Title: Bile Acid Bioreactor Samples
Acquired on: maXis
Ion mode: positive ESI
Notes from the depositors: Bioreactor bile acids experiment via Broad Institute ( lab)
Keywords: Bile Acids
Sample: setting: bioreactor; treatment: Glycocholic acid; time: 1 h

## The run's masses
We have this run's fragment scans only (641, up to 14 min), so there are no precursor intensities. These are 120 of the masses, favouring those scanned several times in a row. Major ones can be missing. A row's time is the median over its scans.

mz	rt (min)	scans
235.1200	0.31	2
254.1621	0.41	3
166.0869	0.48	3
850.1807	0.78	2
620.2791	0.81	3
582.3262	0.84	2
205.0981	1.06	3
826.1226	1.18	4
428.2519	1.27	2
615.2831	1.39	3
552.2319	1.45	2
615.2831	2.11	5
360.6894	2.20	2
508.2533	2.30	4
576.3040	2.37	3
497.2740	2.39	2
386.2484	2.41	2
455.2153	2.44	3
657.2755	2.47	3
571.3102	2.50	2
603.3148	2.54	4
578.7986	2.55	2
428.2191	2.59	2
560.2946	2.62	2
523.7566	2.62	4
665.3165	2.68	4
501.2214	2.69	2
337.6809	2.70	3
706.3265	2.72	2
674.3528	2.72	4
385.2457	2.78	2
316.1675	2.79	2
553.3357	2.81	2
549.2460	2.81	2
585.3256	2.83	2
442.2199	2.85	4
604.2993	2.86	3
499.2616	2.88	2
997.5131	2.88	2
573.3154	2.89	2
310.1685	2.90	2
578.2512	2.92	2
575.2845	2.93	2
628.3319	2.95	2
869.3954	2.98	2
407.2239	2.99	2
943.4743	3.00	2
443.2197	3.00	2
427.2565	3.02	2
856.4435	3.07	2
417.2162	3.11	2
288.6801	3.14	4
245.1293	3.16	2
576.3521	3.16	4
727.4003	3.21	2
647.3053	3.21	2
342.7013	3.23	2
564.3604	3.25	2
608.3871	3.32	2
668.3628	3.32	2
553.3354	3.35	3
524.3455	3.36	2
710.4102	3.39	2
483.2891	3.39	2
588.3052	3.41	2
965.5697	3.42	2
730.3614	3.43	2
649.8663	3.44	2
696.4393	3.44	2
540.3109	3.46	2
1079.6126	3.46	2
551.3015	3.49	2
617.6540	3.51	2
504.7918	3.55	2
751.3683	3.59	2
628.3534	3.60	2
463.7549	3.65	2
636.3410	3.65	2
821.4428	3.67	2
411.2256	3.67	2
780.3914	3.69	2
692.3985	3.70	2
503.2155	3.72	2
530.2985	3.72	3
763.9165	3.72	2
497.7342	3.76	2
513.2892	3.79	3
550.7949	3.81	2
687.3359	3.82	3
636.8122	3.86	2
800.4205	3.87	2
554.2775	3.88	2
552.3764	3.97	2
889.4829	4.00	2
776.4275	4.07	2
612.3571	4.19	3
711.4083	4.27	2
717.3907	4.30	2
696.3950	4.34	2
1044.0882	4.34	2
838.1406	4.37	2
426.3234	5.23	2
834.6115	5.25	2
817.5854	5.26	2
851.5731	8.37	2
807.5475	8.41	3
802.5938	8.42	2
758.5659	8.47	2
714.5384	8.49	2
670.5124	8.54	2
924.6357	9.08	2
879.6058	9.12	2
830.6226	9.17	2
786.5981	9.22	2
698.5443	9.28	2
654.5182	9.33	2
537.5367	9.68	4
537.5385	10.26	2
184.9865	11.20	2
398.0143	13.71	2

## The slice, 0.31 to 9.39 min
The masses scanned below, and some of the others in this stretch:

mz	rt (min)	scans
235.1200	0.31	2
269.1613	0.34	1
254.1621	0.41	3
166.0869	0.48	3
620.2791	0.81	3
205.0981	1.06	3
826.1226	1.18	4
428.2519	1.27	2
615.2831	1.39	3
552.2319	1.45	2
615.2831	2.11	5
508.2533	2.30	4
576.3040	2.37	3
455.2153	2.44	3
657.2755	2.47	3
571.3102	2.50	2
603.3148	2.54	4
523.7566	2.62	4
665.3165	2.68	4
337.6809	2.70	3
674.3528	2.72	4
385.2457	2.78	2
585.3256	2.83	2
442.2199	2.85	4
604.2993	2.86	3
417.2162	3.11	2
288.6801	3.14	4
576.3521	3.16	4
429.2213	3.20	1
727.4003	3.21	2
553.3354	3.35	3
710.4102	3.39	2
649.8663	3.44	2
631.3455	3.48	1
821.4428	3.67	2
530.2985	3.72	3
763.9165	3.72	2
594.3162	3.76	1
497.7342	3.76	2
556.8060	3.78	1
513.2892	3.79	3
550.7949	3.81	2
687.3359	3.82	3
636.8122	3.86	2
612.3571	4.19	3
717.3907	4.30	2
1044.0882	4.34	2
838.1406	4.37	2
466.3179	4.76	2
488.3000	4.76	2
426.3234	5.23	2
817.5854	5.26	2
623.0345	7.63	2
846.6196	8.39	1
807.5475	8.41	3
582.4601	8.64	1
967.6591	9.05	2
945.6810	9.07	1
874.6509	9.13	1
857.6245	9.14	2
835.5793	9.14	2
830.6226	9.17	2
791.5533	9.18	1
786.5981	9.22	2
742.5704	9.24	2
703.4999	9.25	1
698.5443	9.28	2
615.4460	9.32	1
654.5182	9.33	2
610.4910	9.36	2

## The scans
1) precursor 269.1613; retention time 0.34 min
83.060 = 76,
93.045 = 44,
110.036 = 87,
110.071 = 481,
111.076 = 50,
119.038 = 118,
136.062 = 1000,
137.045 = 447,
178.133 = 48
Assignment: Ion C12H21N4O3+, likely [M+H]+ of C12H20N4O3; structure open. Confidence 0.89. Likely class: Carboxylic acids and derivatives.
Fragment ions:
  83.060 C4H7N2+
  93.045 C5H5N2+
  110.036 C4H4N3O+
  110.071 C5H8N3+
  137.045 C5H5N4O+
  178.133 C10H16N3+ loss of C2H5NO3

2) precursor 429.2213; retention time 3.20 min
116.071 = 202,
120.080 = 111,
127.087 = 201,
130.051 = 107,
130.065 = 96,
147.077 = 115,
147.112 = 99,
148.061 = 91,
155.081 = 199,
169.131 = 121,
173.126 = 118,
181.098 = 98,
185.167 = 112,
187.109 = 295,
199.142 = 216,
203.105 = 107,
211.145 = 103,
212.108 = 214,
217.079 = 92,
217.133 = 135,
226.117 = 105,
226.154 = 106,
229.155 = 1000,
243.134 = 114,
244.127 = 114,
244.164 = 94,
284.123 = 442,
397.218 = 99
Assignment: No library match. No formula scored well. By mass alone: 116.071 C5H10NO2+.

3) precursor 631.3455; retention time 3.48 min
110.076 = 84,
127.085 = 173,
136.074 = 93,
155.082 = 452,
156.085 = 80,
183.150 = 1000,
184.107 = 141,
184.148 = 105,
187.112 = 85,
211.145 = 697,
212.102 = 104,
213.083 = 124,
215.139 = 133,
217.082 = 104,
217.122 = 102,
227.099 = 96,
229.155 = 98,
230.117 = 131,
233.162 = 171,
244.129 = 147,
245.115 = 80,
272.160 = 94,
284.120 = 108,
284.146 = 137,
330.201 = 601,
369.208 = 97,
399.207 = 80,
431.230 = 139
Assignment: Ion C31H47N6O8+, likely [M+H]+ of C31H46N6O8; structure open. A better scan would help confirm this. Confidence 0.91.
Fragment ions:
  155.082 C7H11N2O2+
  183.150 C10H19N2O+
  184.107 C8H14N3O2+
  187.112 C13H15O+
  211.145 C11H19N2O2+
  212.102 C9H14N3O3+
  213.083 C4H13N4O6+
  215.139 C10H19N2O3+
  227.099 C5H15N4O6+
  229.155 C11H21N2O3+
  230.117 C14H16NO2+
  233.162 C9H21N4O3+
  244.129 C10H18N3O4+
  272.160 C12H22N3O4+
  399.207 C21H27N4O4+

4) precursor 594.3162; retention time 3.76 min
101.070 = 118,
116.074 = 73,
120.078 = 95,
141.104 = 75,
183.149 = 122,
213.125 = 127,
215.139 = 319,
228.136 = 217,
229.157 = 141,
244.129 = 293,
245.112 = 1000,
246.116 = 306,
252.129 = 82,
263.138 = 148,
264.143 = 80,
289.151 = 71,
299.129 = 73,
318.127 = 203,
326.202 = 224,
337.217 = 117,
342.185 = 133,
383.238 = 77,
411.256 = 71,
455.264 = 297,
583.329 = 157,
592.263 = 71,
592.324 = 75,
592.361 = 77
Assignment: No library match. No formula scored well. By mass alone: 141.104 C7H13N2O+, 101.070 C4H9N2O+.

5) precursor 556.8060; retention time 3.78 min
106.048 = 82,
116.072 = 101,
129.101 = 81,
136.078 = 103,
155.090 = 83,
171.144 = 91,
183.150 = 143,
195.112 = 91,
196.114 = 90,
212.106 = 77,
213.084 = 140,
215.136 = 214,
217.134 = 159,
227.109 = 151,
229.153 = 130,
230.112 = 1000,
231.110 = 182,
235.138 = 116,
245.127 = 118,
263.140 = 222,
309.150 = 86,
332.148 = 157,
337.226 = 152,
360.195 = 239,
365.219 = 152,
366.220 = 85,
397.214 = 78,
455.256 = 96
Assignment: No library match. No formula scored well. By mass alone: 116.072 C5H10NO2+, 106.048 C3H8NO3+.

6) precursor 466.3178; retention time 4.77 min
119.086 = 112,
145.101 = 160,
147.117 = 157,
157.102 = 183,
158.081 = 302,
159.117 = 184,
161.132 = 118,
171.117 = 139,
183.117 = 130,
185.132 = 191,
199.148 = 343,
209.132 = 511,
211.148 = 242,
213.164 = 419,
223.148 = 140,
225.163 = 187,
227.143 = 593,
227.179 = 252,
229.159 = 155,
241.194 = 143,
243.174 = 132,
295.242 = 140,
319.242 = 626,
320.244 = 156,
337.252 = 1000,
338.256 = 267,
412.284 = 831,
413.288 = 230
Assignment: glycocholic acid, C26H43NO6, [M+H]+, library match (level 2). SMILES CC(CCC(=O)NCC(=O)O)C1CCC2C3C(O)CC4CC(O)CCC4(C)C3CC(O)C12C Stereochemistry is not determined.
Fragment ions:
  119.086 C9H11+
  145.101 C11H13+
  147.117 C11H15+
  157.102 C12H13+
  158.081 C7H12NO3+
  159.117 C12H15+
  161.132 C12H17+
  171.117 C13H15+
  183.117 C14H15+
  185.132 C14H17+
  199.148 C15H19+
  209.132 C16H17+
  211.148 C16H19+
  213.164 C16H21+
  223.148 C17H19+
  225.163 C17H21+
  227.143 C16H19O+
  227.179 C17H23+
  229.159 C16H21O+
  241.194 C18H25+
  243.174 C17H23O+
  319.242 C24H31+
  337.252 C24H33O+
  412.284 C26H38NO3+ loss of 3 H2O

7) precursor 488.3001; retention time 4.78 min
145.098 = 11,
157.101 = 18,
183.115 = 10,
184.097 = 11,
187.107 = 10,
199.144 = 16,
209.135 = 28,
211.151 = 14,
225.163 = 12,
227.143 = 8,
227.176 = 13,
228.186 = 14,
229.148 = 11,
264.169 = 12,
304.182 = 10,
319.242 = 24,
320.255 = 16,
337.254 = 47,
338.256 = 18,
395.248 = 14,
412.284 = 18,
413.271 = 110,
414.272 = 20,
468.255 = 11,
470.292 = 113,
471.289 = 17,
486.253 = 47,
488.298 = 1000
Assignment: Comes out with scan 6, and the two masses fit one molecule, C26H43NO6, as [M+H]+ there and [M+Na]+ here. [M+Na]+ of C26H43NO6, probably glycocholic acid, CC(CCC(=O)NCC(=O)O)C1CCC2C3C(O)CC4CC(O)CCC4(C)C3CC(O)C12C. Confidence 0.80. Likely class: Steroids and steroid derivatives.
Possible structures for C26H43NO6 [M+Na]+ (probability):
  80% glycocholic acid, CC(CCC(=O)NCC(=O)O)C1CCC2C3C(O)CC4CC(O)CCC4(C)C3CC(O)C12C
  3% CC(CCC(=O)NCC(=O)O)C1CCC2C3(O)CCC4CC(O)CCC4(C)C3CC(O)C12C
  17% not listed
Fragment ions:
  157.101 C12H13+
  184.097 C9H14NO3+
  209.135 C16H17+
  211.151 C16H19+
  413.271 C26H37O4+
  470.292 C26H41NNaO5+ loss of H2O
  488.298 C26H43NNaO6+ (precursor)

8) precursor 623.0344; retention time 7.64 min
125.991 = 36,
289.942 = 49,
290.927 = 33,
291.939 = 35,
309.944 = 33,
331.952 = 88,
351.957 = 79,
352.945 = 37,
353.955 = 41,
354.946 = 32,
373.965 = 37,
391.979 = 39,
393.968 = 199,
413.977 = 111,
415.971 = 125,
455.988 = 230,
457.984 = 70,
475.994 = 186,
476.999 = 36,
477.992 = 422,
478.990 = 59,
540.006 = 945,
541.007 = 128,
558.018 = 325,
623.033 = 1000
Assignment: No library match. Candidate ion formulas, none certain: C21H19O22+, score 0.22.

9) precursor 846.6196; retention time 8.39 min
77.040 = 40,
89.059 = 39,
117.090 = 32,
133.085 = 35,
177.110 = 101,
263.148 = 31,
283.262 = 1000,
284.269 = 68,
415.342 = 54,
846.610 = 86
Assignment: [M+NH4]+ of C42H84O15; probably CCCCCCCCCCCCCCCC(=O)OCCOCCOCCOCCOCCOCCOCCOCCOCCOCCOCCOCCOCCO or a near isomer. Confidence 0.72.
Fragment ions:
  77.040 C6H5+
  177.110 C8H17O4+
  283.262 C18H35O2+
  415.342 C24H47O5+
  846.610 C42H88NO15+ (precursor)

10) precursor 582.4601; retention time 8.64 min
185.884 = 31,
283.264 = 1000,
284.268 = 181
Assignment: [M+NH4]+ of C30H60O9; probably CCCCCCCCCCCCCCCC(=O)OCCOCCOCCOCCOCCOCCOCCO or a near isomer. Confidence 0.73. Likely class: Fatty Acyls.
Fragment ions:
  283.264 C18H35O2+

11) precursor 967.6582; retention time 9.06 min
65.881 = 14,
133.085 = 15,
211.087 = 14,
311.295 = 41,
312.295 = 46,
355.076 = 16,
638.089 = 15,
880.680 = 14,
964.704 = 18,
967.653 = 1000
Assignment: Tentative composition C48H96NaO17+. This ion alone may not settle the call.

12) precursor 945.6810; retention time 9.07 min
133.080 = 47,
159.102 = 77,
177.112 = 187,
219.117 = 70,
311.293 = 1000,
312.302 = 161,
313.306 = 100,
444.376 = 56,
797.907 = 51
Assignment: Ion C48H97O17+, likely [M+H]+ of C48H96O17; structure open. Confidence 0.74.
Possible structures for C48H96O17 [M+H]+ (probability):
  19% CCCCCCCCCCCCCCCCCC(=O)OCCOCCOCCOCCOCCOCCOCCOCCOCCOCCOCCOCCOCCOCCOCCO (in silico)
  81% not listed
Fragment ions:
  159.102 C8H15O3+
  177.112 C8H17O4+
  219.117 C17H15+
  311.293 C20H39O2+

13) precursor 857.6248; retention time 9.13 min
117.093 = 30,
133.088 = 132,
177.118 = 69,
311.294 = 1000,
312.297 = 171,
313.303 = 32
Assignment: Tentative composition C44H89O15+. Confidence 0.73.
Fragment ions:
  133.088 C6H13O3+
  311.294 C20H39O2+

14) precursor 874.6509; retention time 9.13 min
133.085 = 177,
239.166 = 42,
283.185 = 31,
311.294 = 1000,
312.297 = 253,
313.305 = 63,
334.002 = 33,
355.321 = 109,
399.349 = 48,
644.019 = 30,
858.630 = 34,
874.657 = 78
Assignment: Ion C44H92NO15+, likely [M+NH4]+ of C44H88O15; structure open. A better scan would help confirm this. Confidence 0.77.
Possible structures for C44H88O15 [M+NH4]+ (probability):
  16% CCCCCCCCCCCCCCCCCC(=O)OCCOCCOCCOCCOCCOCCOCCOCCOCCOCCOCCOCCOCCO (in silico)
  84% not listed
Fragment ions:
  133.085 C6H13O3+
  239.166 C14H23O3+
  311.294 C20H39O2+
  355.321 C22H43O3+
  399.349 C24H47O4+
  874.657 C44H92NO15+ (precursor)

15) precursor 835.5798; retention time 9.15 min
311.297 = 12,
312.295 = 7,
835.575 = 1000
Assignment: [M+Na]+ of C42H84O14; a weak lead is CCCCCCCCCCCCCCCCCC(=O)OCCOCCOCCOCCOCCOCCOCCOCCOCCOCCOCCOCCO or something close to it. This ion alone may not settle the call. Confidence 0.68.
Fragment ions:
  311.297 C20H39O2+
  835.575 C42H84NaO14+ (precursor)

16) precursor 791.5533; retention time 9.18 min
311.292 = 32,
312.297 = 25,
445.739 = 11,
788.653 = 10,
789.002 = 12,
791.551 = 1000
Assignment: The ion is C40H80NaO13+. This ion alone may not settle the call.

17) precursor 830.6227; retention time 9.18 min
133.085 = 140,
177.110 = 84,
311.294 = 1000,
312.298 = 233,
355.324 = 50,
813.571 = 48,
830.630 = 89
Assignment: Elutes with scan 15, and the two masses fit one molecule, C42H84O14, as [M+Na]+ there and [M+NH4]+ here. [M+NH4]+ of C42H84O14; probably CCCCCCCCCCCCCCCCCC(=O)OCCOCCOCCOCCOCCOCCOCCOCCOCCOCCOCCOCCO or a near isomer. Confidence 0.70. Likely class: Fatty Acyls.
Fragment ions:
  133.085 C6H13O3+
  177.110 C8H17O4+
  311.294 C20H39O2+
  830.630 C42H88NO14+ (precursor)

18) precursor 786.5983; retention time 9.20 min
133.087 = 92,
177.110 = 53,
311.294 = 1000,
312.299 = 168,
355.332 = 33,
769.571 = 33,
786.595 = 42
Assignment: [M+NH4]+ of C40H80O13; a weak lead is CCCCCCCCCCCCCCCCCC(=O)OCCOCCOCCOCCOCCOCCOCCOCCOCCOCCOCCO or something close to it. Confidence 0.66.
Fragment ions:
  133.087 C6H13O3+
  311.294 C20H39O2+
  786.595 C40H84NO13+ (precursor)

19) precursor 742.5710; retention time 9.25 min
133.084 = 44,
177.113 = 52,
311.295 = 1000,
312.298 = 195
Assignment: [M+NH4]+ of C38H76O12; a weak lead is CCCCCCCCCCCCCCCCCC(=O)OCCOCCOCCOCCOCCOCCOCCOCCOCCOCCO or something close to it. Confidence 0.69.
Fragment ions:
  133.084 C6H13O3+
  177.113 C8H17O4+
  311.295 C20H39O2+

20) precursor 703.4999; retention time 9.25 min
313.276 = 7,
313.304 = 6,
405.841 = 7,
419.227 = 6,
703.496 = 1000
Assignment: Tentative composition C36H72NaO11+. A better scan would help confirm this. Confidence 0.73.
Fragment ions:
  313.276 C19H37O3+
  419.227 C18H36NaO9+
  703.496 C36H72NaO11+ (precursor)

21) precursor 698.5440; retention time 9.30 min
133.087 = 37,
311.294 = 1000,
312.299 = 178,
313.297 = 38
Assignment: [M+NH4]+ of C36H72O11; a weak lead is CCCCCCCCCCCCCCCCCC(=O)OCCOCCOCCOCCOCCOCCOCCOCCOCCO or something close to it. Confidence 0.70.
Fragment ions:
  311.294 C20H39O2+

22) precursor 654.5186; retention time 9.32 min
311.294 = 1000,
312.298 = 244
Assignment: [M+NH4]+ of C34H68O10; probably CCCCCCCCCCCCCCCCCC(=O)OCCOCCOCCOCCOCCOCCOCCOCCO or a near isomer. Confidence 0.74.
Fragment ions:
  311.294 C20H39O2+

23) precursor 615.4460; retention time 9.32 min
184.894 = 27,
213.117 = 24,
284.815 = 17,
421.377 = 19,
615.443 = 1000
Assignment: The ion is C32H64NaO9+. This ion alone may not settle the call.

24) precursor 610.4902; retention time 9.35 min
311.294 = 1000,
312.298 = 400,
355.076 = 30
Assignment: [M+NH4]+ of C32H64O9; a weak lead is CCCCCCCCCCCCCCCCCC(=O)OCCOCCOCCOCCOCCOCCOCCO or something close to it. Confidence 0.57. Likely class: Fatty Acyls.
Fragment ions:
  311.294 C20H39O2+

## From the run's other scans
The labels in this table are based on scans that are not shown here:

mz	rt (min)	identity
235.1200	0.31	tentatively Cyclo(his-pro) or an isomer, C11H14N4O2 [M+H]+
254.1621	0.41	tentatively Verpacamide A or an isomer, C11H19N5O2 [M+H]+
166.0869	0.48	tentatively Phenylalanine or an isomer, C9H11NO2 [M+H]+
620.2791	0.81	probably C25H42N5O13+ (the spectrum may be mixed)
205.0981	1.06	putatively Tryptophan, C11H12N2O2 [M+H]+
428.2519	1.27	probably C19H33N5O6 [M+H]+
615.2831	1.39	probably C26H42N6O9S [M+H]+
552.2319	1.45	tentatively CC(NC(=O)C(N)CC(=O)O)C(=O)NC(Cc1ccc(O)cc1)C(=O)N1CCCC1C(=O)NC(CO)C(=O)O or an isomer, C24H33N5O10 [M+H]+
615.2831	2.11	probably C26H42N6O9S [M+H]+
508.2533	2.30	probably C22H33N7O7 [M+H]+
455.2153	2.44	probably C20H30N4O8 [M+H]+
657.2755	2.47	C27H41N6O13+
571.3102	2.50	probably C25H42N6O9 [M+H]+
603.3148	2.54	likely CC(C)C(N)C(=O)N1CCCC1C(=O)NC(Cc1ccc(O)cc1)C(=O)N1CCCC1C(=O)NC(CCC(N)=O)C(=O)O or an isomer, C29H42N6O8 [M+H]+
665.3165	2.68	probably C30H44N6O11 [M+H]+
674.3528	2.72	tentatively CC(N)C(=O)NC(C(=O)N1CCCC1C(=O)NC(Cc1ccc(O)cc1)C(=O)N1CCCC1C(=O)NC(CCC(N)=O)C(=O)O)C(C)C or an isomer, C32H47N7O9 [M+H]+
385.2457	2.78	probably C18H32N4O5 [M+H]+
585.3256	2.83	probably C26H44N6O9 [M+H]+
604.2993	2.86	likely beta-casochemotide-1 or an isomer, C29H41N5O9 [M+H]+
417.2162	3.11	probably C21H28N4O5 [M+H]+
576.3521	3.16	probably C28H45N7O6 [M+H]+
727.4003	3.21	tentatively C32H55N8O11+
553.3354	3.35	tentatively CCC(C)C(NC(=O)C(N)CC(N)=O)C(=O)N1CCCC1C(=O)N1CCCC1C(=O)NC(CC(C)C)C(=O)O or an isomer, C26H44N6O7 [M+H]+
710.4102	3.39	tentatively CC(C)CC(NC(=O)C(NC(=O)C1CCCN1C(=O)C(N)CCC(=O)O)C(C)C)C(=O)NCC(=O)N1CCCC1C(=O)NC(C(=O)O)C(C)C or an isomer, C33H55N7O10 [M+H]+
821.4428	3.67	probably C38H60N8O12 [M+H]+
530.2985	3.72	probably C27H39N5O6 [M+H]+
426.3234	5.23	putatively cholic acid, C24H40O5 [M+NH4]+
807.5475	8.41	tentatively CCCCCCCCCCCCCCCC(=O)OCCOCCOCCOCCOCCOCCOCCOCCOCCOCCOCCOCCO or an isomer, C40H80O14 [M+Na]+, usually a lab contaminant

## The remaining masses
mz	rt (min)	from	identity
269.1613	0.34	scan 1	probably C12H20N4O3 [M+H]+
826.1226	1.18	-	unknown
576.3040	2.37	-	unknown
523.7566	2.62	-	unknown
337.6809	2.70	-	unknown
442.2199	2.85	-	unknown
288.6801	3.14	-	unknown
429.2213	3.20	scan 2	unknown
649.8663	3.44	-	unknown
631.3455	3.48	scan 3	probably C31H46N6O8 [M+H]+
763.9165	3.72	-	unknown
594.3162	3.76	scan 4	unknown
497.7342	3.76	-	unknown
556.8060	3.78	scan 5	unknown
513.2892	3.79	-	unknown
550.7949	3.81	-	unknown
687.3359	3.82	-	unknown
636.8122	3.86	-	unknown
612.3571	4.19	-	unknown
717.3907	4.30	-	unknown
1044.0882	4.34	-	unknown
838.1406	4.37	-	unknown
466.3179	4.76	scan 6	putatively glycocholic acid, C26H43NO6 [M+H]+
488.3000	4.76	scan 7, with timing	probably [M+Na]+ of the molecule that gives 466.3179 (putatively glycocholic acid)
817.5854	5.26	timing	probably [2M+H]+ of the molecule that gives 426.3234 (putatively cholic acid)
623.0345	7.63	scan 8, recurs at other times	unknown (perhaps background, or a peak's tail)
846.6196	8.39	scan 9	likely CCCCCCCCCCCCCCCC(=O)OCCOCCOCCOCCOCCOCCOCCOCCOCCOCCOCCOCCOCCO or an isomer, C42H84O15 [M+NH4]+, usually a lab contaminant
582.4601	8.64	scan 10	likely CCCCCCCCCCCCCCCC(=O)OCCOCCOCCOCCOCCOCCOCCO or an isomer, C30H60O9 [M+NH4]+, usually a lab contaminant
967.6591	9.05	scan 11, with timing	probably [M+Na]+ of the molecule that gives 945.6810 (C48H96O17)
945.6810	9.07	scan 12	probably C48H96O17 [M+H]+
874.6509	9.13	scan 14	probably C44H88O15 [M+NH4]+
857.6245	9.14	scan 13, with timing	probably [M+H]+ of the molecule that gives 874.6509 (C44H88O15)
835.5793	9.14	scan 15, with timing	probably [M+Na]+ of the molecule that gives 830.6226 (C42H84O14), usually a lab contaminant
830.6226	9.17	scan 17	likely CCCCCCCCCCCCCCCCCC(=O)OCCOCCOCCOCCOCCOCCOCCOCCOCCOCCOCCOCCO or an isomer, C42H84O14 [M+NH4]+, usually a lab contaminant
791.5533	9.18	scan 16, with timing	probably [M+Na]+ of the molecule that gives 786.5981 (C40H80O13), usually a lab contaminant
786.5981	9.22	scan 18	tentatively CCCCCCCCCCCCCCCCCC(=O)OCCOCCOCCOCCOCCOCCOCCOCCOCCOCCOCCO or an isomer, C40H80O13 [M+NH4]+, usually a lab contaminant
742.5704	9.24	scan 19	tentatively CCCCCCCCCCCCCCCCCC(=O)OCCOCCOCCOCCOCCOCCOCCOCCOCCOCCO or an isomer, C38H76O12 [M+NH4]+, usually a lab contaminant
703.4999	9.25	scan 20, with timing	probably [M+Na]+ of the molecule that gives 698.5443 (C36H72O11), usually a lab contaminant
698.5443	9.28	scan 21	tentatively CCCCCCCCCCCCCCCCCC(=O)OCCOCCOCCOCCOCCOCCOCCOCCOCCO or an isomer, C36H72O11 [M+NH4]+, usually a lab contaminant
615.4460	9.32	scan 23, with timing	probably [M+Na]+ of the molecule that gives 610.4910 (tentatively CCCCCCCCCCCCCCCCCC(=O)OCCOCCOCCOCCOCCOCCOCCO or an isomer), usually a lab contaminant
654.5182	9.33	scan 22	likely CCCCCCCCCCCCCCCCCC(=O)OCCOCCOCCOCCOCCOCCOCCOCCO or an isomer, C34H68O10 [M+NH4]+, usually a lab contaminant
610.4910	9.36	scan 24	tentatively CCCCCCCCCCCCCCCCCC(=O)OCCOCCOCCOCCOCCOCCOCCO or an isomer, C32H64O9 [M+NH4]+, usually a lab contaminant

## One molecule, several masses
- At 4.76 min, 2 masses probably come from one molecule, putatively glycocholic acid (C26H43NO6): 466.3179 [M+H]+ and 488.3000 [M+Na]+.
- At 5.23 min, 2 masses probably come from one molecule, putatively cholic acid (C24H40O5): 426.3234 [M+NH4]+ and 817.5854 [2M+H]+.
- At 9.07 min, 2 masses probably come from one molecule, C48H96O17: 945.6810 [M+H]+ and 967.6591 [M+Na]+.
- At 9.13 min, 2 masses probably come from one molecule, C44H88O15: 874.6509 [M+NH4]+ and 857.6245 [M+H]+.
- At 9.17 min, 2 masses probably come from one molecule, likely CCCCCCCCCCCCCCCCCC(=O)OCCOCCOCCOCCOCCOCCOCCOCCOCCOCCOCCOCCO or an isomer (C42H84O14), usually a lab contaminant: 830.6226 [M+NH4]+ and 835.5793 [M+Na]+.
- At 9.22 min, 2 masses probably come from one molecule, tentatively CCCCCCCCCCCCCCCCCC(=O)OCCOCCOCCOCCOCCOCCOCCOCCOCCOCCOCCO or an isomer (C40H80O13), usually a lab contaminant: 786.5981 [M+NH4]+ and 791.5533 [M+Na]+.
- At 9.28 min, 2 masses probably come from one molecule, tentatively CCCCCCCCCCCCCCCCCC(=O)OCCOCCOCCOCCOCCOCCOCCOCCOCCO or an isomer (C36H72O11), usually a lab contaminant: 698.5443 [M+NH4]+ and 703.4999 [M+Na]+.
- At 9.36 min, 2 masses probably come from one molecule, tentatively CCCCCCCCCCCCCCCCCC(=O)OCCOCCOCCOCCOCCOCCOCCO or an isomer (C32H64O9), usually a lab contaminant: 610.4910 [M+NH4]+ and 615.4460 [M+Na]+.